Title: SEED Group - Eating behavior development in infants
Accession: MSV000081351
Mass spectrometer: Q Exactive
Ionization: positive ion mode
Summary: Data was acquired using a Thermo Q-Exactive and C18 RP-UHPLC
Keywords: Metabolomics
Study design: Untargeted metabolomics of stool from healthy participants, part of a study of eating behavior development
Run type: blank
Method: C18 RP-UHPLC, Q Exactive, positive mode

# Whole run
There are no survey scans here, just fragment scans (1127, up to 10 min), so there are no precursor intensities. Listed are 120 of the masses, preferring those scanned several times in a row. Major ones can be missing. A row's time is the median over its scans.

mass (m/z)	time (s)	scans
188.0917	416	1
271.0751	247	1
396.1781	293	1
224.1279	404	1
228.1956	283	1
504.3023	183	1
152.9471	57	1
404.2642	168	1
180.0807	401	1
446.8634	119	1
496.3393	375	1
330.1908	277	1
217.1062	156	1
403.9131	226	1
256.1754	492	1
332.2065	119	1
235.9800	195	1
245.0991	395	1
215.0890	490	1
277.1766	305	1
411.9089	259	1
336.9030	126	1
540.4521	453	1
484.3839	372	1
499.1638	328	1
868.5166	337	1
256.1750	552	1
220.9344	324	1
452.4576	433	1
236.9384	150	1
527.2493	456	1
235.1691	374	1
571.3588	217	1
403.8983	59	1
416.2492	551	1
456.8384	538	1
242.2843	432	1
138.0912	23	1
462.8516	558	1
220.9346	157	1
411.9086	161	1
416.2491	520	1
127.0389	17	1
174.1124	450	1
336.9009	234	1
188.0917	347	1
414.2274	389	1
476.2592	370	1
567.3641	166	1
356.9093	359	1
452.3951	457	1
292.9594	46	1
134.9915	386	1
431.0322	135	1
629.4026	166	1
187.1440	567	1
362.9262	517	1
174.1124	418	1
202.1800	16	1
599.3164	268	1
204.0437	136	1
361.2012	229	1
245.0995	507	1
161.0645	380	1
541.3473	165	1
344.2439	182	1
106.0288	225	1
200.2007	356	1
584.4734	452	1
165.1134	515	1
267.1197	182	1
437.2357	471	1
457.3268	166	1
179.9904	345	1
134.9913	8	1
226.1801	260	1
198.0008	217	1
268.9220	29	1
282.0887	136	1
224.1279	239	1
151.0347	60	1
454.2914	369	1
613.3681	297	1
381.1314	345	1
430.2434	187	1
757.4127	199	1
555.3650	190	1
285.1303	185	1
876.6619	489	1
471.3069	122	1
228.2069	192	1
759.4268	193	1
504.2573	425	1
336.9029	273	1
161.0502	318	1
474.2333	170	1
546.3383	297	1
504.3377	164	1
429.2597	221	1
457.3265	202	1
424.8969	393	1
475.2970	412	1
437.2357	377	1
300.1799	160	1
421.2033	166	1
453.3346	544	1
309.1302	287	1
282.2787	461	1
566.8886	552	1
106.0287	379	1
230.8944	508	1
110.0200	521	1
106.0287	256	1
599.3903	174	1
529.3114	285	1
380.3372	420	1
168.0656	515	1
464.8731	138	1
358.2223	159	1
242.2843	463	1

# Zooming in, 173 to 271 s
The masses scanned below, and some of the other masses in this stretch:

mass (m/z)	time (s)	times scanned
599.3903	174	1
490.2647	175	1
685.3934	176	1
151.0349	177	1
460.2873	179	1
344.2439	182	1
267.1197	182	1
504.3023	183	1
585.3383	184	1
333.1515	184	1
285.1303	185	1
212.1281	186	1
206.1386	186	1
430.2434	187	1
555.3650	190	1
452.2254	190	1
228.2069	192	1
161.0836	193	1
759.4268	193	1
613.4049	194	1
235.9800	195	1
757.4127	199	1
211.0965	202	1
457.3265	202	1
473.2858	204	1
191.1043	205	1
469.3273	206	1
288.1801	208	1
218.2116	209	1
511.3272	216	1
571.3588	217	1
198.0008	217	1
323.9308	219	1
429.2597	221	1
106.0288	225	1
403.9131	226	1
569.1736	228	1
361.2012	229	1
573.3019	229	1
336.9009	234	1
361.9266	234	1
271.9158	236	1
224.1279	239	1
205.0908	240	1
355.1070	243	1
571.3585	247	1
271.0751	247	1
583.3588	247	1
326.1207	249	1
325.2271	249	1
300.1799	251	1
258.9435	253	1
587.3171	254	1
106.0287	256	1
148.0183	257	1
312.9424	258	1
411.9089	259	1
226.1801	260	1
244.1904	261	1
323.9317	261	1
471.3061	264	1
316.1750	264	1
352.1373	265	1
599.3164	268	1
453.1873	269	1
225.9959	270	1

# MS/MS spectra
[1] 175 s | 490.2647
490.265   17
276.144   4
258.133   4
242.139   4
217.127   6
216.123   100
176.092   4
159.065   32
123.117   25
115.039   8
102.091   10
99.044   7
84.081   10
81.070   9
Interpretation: Ion formula probably C24H36N5O6+. This spectrum alone may not be enough to confirm it.
Peak assignments:
  m/z 81.070 C6H9+
  m/z 84.081 C5H10N+
  m/z 99.044 C5H7O2+
  m/z 102.091 C5H12NO+
  m/z 115.039 C5H7O3+
  m/z 123.117 C9H15+
  m/z 159.065 C7H11O4+
  m/z 176.092 C7H14NO4+
  m/z 258.133 C12H20NO5+
  m/z 276.144 C12H22NO6+
  m/z 490.265 C24H36N5O6+ precursor

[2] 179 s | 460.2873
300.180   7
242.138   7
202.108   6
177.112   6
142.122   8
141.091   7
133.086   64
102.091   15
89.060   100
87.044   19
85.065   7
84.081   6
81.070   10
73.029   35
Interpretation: By mass alone: 141.091 C8H13O2+, 133.086 C6H13O3+, 89.060 C4H9O2+, 87.044 C4H7O2+, 85.065 C5H9O+, 84.081 C5H10N+, 81.070 C6H9+, 73.029 C3H5O2+. Commonly read as 133.086 (polyethylene glycol unit), 89.060 (polyethylene glycol unit), though other structures fit.

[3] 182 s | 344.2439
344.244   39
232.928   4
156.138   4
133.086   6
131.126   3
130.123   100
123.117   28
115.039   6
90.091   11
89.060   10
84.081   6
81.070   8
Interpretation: Ion C18H34NO5+, likely [M+H]+ of C18H33NO5; structure open.
Peak assignments:
  m/z 81.070 C6H9+
  m/z 84.081 C5H10N+
  m/z 90.091 C4H12NO+
  m/z 115.039 C5H7O3+
  m/z 123.117 C9H15+
  m/z 130.123 C7H16NO+
  m/z 344.244 C18H34NO5+ precursor

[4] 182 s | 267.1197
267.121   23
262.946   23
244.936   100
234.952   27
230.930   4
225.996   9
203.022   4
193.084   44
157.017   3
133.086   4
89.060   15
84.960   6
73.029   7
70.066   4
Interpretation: Ion formula probably C12H20NaO5+. Another ion of the same compound would help confirm this. Much of the strong signal is not assigned to this ion.

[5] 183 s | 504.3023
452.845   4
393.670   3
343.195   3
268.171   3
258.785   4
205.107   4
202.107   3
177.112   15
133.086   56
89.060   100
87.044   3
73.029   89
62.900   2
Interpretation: Ion C21H46NO12+, likely [M+NH4]+ of C21H42O12; structure open. Class: Carboxylic acids and derivatives.
Peak assignments:
  m/z 73.029 C3H5O2+
  m/z 89.060 C4H9O2+
  m/z 133.086 C6H13O3+
  m/z 177.112 C8H17O4+
  m/z 205.107 C9H17O5+

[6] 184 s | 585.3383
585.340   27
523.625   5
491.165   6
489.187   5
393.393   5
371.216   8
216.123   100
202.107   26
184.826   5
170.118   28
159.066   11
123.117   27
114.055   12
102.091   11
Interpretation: Ion formula probably C29H49N2O10+.
Peak assignments:
  m/z 102.091 C5H12NO+
  m/z 114.055 C5H8NO2+
  m/z 123.117 C9H15+
  m/z 159.066 C7H11O4+
  m/z 170.118 C9H16NO2+
  m/z 202.107 C9H16NO4+
  m/z 216.123 C10H18NO4+
  m/z 585.340 C29H49N2O10+ precursor

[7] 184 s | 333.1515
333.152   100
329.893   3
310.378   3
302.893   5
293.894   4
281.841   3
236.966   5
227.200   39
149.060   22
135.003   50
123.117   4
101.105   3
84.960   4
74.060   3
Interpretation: By mass alone: 123.117 C9H15+, 74.060 C3H8NO+.

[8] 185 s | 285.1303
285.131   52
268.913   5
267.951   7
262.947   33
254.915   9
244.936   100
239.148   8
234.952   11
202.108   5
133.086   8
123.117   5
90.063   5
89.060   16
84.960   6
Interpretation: Ion formula probably C12H22NaO6+. Another ion of the same compound would help confirm this. Much of the strong signal is not assigned to this ion.

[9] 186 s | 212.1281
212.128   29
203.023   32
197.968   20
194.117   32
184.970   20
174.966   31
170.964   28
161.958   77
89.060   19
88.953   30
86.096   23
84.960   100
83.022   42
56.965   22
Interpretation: Ion formula probably C11H18NO3+. Much of the strong signal is not assigned to this ion.

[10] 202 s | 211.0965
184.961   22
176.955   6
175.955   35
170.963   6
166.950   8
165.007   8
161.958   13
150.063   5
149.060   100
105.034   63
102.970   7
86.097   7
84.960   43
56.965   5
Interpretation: Composition C11H15O4+; not identified further.
Possible structures for C11H14O4 [M+H]+ (probability):
  2-(2-Hydroxyethoxy)ethyl benzoate, O=C(OCCOCCO)c1ccccc1: 15%
  other: 85%
Peak assignments:
  m/z 105.034 C7H5O+
  m/z 149.060 C9H9O2+

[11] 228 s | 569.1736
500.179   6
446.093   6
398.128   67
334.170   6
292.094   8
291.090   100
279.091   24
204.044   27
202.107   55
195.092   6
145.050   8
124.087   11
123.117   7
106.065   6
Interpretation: Ion C25H29N8O4S2+, likely [M+H]+ of C25H28N8O4S2; structure open. Class: Benzene and substituted derivatives.
Possible structures for C25H28N8O4S2 [M+H]+ (probability):
  Cc1cc(C)nc(NS(=O)(=O)c2ccc(NCNc3ccc(S(=O)(=O)Nc4nc(C)cc(C)n4)cc3)cc2)n1 (in silico): 19%
  Cc1cc(NS(=O)(=O)c2ccc(NCNc3ccc(S(=O)(=O)Nc4cc(C)nc(C)n4)cc3)cc2)nc(C)n1 (in silico): 3%
  other: 78%
Peak assignments:
  m/z 106.065 C7H8N+
  m/z 123.117 C9H15+
  m/z 124.087 C6H10N3+
  m/z 145.050 C6H9O4+
  m/z 202.107 C9H16NO4+
  m/z 334.170 C16H24N5OS+
  m/z 398.128 C19H20N5O3S+

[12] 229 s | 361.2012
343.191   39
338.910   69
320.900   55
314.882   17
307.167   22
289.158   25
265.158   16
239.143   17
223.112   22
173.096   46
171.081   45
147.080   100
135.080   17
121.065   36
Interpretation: Ion C21H29O5+, likely [M+H]+ of C21H28O5; structure open. Class: Steroids and steroid derivatives.
Possible structures for C21H28O5 [M+H]+ (probability):
  prednisolone, CC12C=CC(=O)C=C1CCC1C2C(O)CC2(C)C1CCC2(O)C(=O)CO: 23%
  CC12C=CC(=O)C=C1C(O)CC1C2CCC2(C)C1CCC2(O)C(=O)CO: 4%
  CC12C=CC(=O)C=C1CCC1C2CCC2(C)C(O)(C(=O)CO)CCC12O: 3%
  other: 70%
Peak assignments:
  m/z 121.065 C8H9O+
  m/z 135.080 C9H11O+
  m/z 147.080 C10H11O+
  m/z 171.081 C12H11O+
  m/z 173.096 C12H13O+
  m/z 239.143 C17H19O+
  m/z 265.158 C19H21O+
  m/z 289.158 C21H21O+
  m/z 343.191 C21H27O4+

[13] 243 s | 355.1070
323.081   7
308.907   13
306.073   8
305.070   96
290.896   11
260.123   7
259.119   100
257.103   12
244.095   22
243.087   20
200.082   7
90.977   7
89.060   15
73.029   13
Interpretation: Ion C14H19N4O5S+, likely [M+H]+ of C14H18N4O5S; structure open.
Peak assignments:
  m/z 73.029 C3H5O2+
  m/z 89.060 C4H9O2+
  m/z 200.082 C11H10N3O+
  m/z 243.087 C12H11N4O2+
  m/z 244.095 C12H12N4O2+•
  m/z 257.103 C13H13N4O2+
  m/z 259.119 C13H15N4O2+
  m/z 305.070 C13H13N4O3S+
  m/z 323.081 C13H15N4O4S+

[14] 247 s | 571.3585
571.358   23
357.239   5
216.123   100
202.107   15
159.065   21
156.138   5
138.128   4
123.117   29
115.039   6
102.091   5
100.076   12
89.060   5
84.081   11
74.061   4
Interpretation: By mass alone: 123.117 C9H15+, 115.039 C5H7O3+, 102.091 C5H12NO+, 100.076 C5H10NO+, 84.081 C5H10N+. Ranked ion formulas (unconfirmed): C29H51N2O9+, score 0.25.

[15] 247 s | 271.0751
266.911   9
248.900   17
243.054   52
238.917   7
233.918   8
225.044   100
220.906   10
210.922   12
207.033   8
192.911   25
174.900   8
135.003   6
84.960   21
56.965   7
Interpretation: Likely siloxane background ion.

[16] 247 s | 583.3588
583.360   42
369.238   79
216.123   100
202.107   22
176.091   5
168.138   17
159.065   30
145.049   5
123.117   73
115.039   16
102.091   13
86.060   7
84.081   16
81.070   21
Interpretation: By mass alone: 168.138 C10H18NO+, 123.117 C9H15+, 115.039 C5H7O3+, 102.091 C5H12NO+, 86.060 C4H8NO+, 84.081 C5H10N+, 81.070 C6H9+. Commonly read as 84.081 (lysine or pipecolate immonium), though other structures fit. Ranked ion formulas (unconfirmed): C30H51N2O9+, score 0.39.

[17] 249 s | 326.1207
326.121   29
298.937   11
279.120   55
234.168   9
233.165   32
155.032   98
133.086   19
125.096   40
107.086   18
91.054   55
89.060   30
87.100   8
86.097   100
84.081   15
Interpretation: Ion C13H21NNaO7+, likely [M+Na]+ of C13H21NO7; structure open. This scan alone may not settle the call.
Peak assignments:
  m/z 84.081 C5H10N+
  m/z 86.097 C5H12N+
  m/z 89.060 C4H9O2+
  m/z 91.054 C7H7+
  m/z 107.086 C8H11+
  m/z 125.096 C8H13O+
  m/z 133.086 C6H13O3+
  m/z 155.032 C5H8NaO4+
  m/z 326.121 C13H21NNaO7+ precursor

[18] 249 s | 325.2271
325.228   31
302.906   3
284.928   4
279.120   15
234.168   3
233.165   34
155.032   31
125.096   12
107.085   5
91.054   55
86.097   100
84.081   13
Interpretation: Formula C21H29N2O, ion [M]+. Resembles Denatonium (CC[N+](CC)(CC(=O)Nc1c(C)cccc1C)Cc1ccccc1) but not peak for peak; possibly an isomer.
Peak assignments:
  m/z 84.081 C5H10N+
  m/z 86.097 C5H12N+
  m/z 91.054 C7H7+
  m/z 233.165 C14H21N2O+
  m/z 325.228 C21H29N2O+ precursor

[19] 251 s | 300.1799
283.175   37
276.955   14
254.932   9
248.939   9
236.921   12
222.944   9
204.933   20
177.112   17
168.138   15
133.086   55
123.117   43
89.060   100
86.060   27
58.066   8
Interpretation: Composition C15H26NO5+; not identified further. This scan alone may not settle the call.
Peak assignments:
  m/z 58.066 C3H8N+
  m/z 86.060 C4H8NO+
  m/z 89.060 C4H9O2+
  m/z 123.117 C9H15+
  m/z 133.086 C6H13O3+
  m/z 168.138 C10H18NO+
  m/z 177.112 C8H17O4+

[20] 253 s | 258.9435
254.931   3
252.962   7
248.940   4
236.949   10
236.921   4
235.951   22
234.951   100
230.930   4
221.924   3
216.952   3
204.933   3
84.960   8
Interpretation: Likely inorganic or metal-containing ion.

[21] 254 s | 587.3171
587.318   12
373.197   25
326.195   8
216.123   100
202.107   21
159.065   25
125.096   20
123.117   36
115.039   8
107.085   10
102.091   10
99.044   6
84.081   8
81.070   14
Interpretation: Ion formula probably C31H48NaO9+. Another ion of the same compound would help confirm this.

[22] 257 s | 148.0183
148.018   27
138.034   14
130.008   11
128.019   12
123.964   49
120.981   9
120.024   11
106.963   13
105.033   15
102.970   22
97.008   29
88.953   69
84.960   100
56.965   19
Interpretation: Losses from the precursor: H2O to 130.008, CO to 120.024.

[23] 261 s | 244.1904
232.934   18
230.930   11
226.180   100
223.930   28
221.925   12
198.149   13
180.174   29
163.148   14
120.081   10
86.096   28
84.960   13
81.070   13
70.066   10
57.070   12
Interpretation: Tentatively N-Undecanoylglycine, CCCCCCCCCCC(=O)NCC(=O)O or a related isomer (C13H25NO3, [M+H]+).
Possible structures for C13H25NO3 [M+H]+ (probability):
  N-Undecanoylglycine, CCCCCCCCCCC(=O)NCC(=O)O: 43%
  other: 57%
Peak assignments:
  m/z 57.070 C4H9+
  m/z 70.066 C4H8N+
  m/z 81.070 C6H9+
  m/z 86.096 C5H12N+
  m/z 120.081 C8H10N+
  m/z 163.148 C12H19+
  m/z 180.174 C12H22N+
  m/z 198.149 C11H20NO2+
  m/z 226.180 C13H24NO2+

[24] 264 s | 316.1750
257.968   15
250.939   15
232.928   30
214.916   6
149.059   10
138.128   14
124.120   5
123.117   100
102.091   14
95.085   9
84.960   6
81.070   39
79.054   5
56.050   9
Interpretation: Composition C15H26NO6+; not identified further.
Peak assignments:
  m/z 79.054 C6H7+
  m/z 81.070 C6H9+
  m/z 95.085 C7H11+
  m/z 123.117 C9H15+
  m/z 149.059 C9H9O2+

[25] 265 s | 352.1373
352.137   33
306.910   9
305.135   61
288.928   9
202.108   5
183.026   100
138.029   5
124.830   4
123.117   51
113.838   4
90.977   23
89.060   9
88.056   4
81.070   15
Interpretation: By mass alone: 123.117 C9H15+, 89.060 C4H9O2+, 81.070 C6H9+. Ranked ion formulas (unconfirmed): C21H22NO2S+, score 0.09.

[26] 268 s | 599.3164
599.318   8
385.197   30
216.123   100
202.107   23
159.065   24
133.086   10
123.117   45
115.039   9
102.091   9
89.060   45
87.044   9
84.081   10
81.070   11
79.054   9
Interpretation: By mass alone: 133.086 C6H13O3+, 123.117 C9H15+, 115.039 C5H7O3+, 89.060 C4H9O2+, 87.044 C4H7O2+, 84.081 C5H10N+, 81.070 C6H9+, 79.054 C6H7+. Commonly read as 89.060 (polyethylene glycol unit), though other structures fit. Ranked ion formulas (unconfirmed): C29H47N2O11+, score 0.14.

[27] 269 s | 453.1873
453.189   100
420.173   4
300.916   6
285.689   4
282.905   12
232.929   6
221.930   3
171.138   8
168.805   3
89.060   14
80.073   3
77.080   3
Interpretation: Composition C24H30NaO7+; not identified further. Another ion of the same compound would help confirm this.

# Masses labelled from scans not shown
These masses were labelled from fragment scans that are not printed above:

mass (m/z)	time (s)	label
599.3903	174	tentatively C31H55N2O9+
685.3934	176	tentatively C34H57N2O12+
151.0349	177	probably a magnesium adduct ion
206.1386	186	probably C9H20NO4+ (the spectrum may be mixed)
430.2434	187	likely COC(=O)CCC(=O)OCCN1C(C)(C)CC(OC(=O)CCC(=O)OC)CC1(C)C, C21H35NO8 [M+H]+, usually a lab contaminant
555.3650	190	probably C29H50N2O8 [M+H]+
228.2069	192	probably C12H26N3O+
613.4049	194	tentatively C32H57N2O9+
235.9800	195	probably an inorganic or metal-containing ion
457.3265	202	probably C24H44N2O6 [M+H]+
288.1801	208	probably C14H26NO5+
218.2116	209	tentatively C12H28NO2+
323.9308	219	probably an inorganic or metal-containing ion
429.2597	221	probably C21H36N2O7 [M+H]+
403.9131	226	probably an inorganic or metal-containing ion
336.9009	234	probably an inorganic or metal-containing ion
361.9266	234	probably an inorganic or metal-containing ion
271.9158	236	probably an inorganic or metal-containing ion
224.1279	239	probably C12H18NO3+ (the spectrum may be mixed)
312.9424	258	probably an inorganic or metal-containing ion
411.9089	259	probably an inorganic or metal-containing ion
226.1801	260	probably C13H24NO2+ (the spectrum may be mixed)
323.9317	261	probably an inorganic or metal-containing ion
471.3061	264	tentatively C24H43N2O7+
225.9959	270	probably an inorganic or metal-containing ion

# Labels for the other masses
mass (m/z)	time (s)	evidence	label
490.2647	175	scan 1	tentatively C24H36N5O6+
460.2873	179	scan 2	unknown
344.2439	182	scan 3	probably C18H33NO5 [M+H]+
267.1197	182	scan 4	tentatively C12H20NaO5+ (the spectrum may be mixed)
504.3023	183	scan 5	probably C21H42O12 [M+NH4]+
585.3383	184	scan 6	tentatively C29H49N2O10+
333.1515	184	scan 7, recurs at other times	unknown (perhaps background, or a peak's tail)
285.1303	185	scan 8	tentatively C12H22NaO6+ (the spectrum may be mixed)
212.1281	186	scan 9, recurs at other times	tentatively C11H18NO3+ (the spectrum may be mixed) (perhaps background, or a peak's tail)
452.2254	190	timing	probably [M+Na]+ of the molecule that gives 430.2434 (C21H35NO8), usually a lab contaminant
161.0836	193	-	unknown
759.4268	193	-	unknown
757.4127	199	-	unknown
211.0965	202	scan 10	C11H15O4+
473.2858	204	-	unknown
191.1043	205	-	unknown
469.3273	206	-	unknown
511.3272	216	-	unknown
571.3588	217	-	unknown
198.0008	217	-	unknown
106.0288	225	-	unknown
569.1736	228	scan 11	probably C25H28N8O4S2 [M+H]+
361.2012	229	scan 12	probably C21H28O5 [M+H]+
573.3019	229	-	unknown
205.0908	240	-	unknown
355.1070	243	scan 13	probably C14H18N4O5S [M+H]+
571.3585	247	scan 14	unknown
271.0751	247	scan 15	probably a siloxane background ion
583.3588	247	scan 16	unknown
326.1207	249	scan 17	probably C13H21NO7 [M+Na]+
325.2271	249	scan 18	tentatively Denatonium or an isomer, C21H29N2O [M]+, usually a lab contaminant
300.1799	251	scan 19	probably C15H26NO5+
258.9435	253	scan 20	probably an inorganic or metal-containing ion
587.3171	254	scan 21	tentatively C31H48NaO9+
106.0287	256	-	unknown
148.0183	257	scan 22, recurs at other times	unknown (perhaps background, or a peak's tail)
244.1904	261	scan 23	tentatively N-Undecanoylglycine or an isomer, C13H25NO3 [M+H]+
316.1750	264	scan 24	C15H26NO6+
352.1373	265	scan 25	unknown
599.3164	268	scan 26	unknown
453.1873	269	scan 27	probably C24H30NaO7+

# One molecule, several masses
- At 187 s, 2 masses probably come from one molecule, likely COC(=O)CCC(=O)OCCN1C(C)(C)CC(OC(=O)CCC(=O)OC)CC1(C)C (C21H35NO8), usually a lab contaminant: 430.2434 [M+H]+ and 452.2254 [M+Na]+.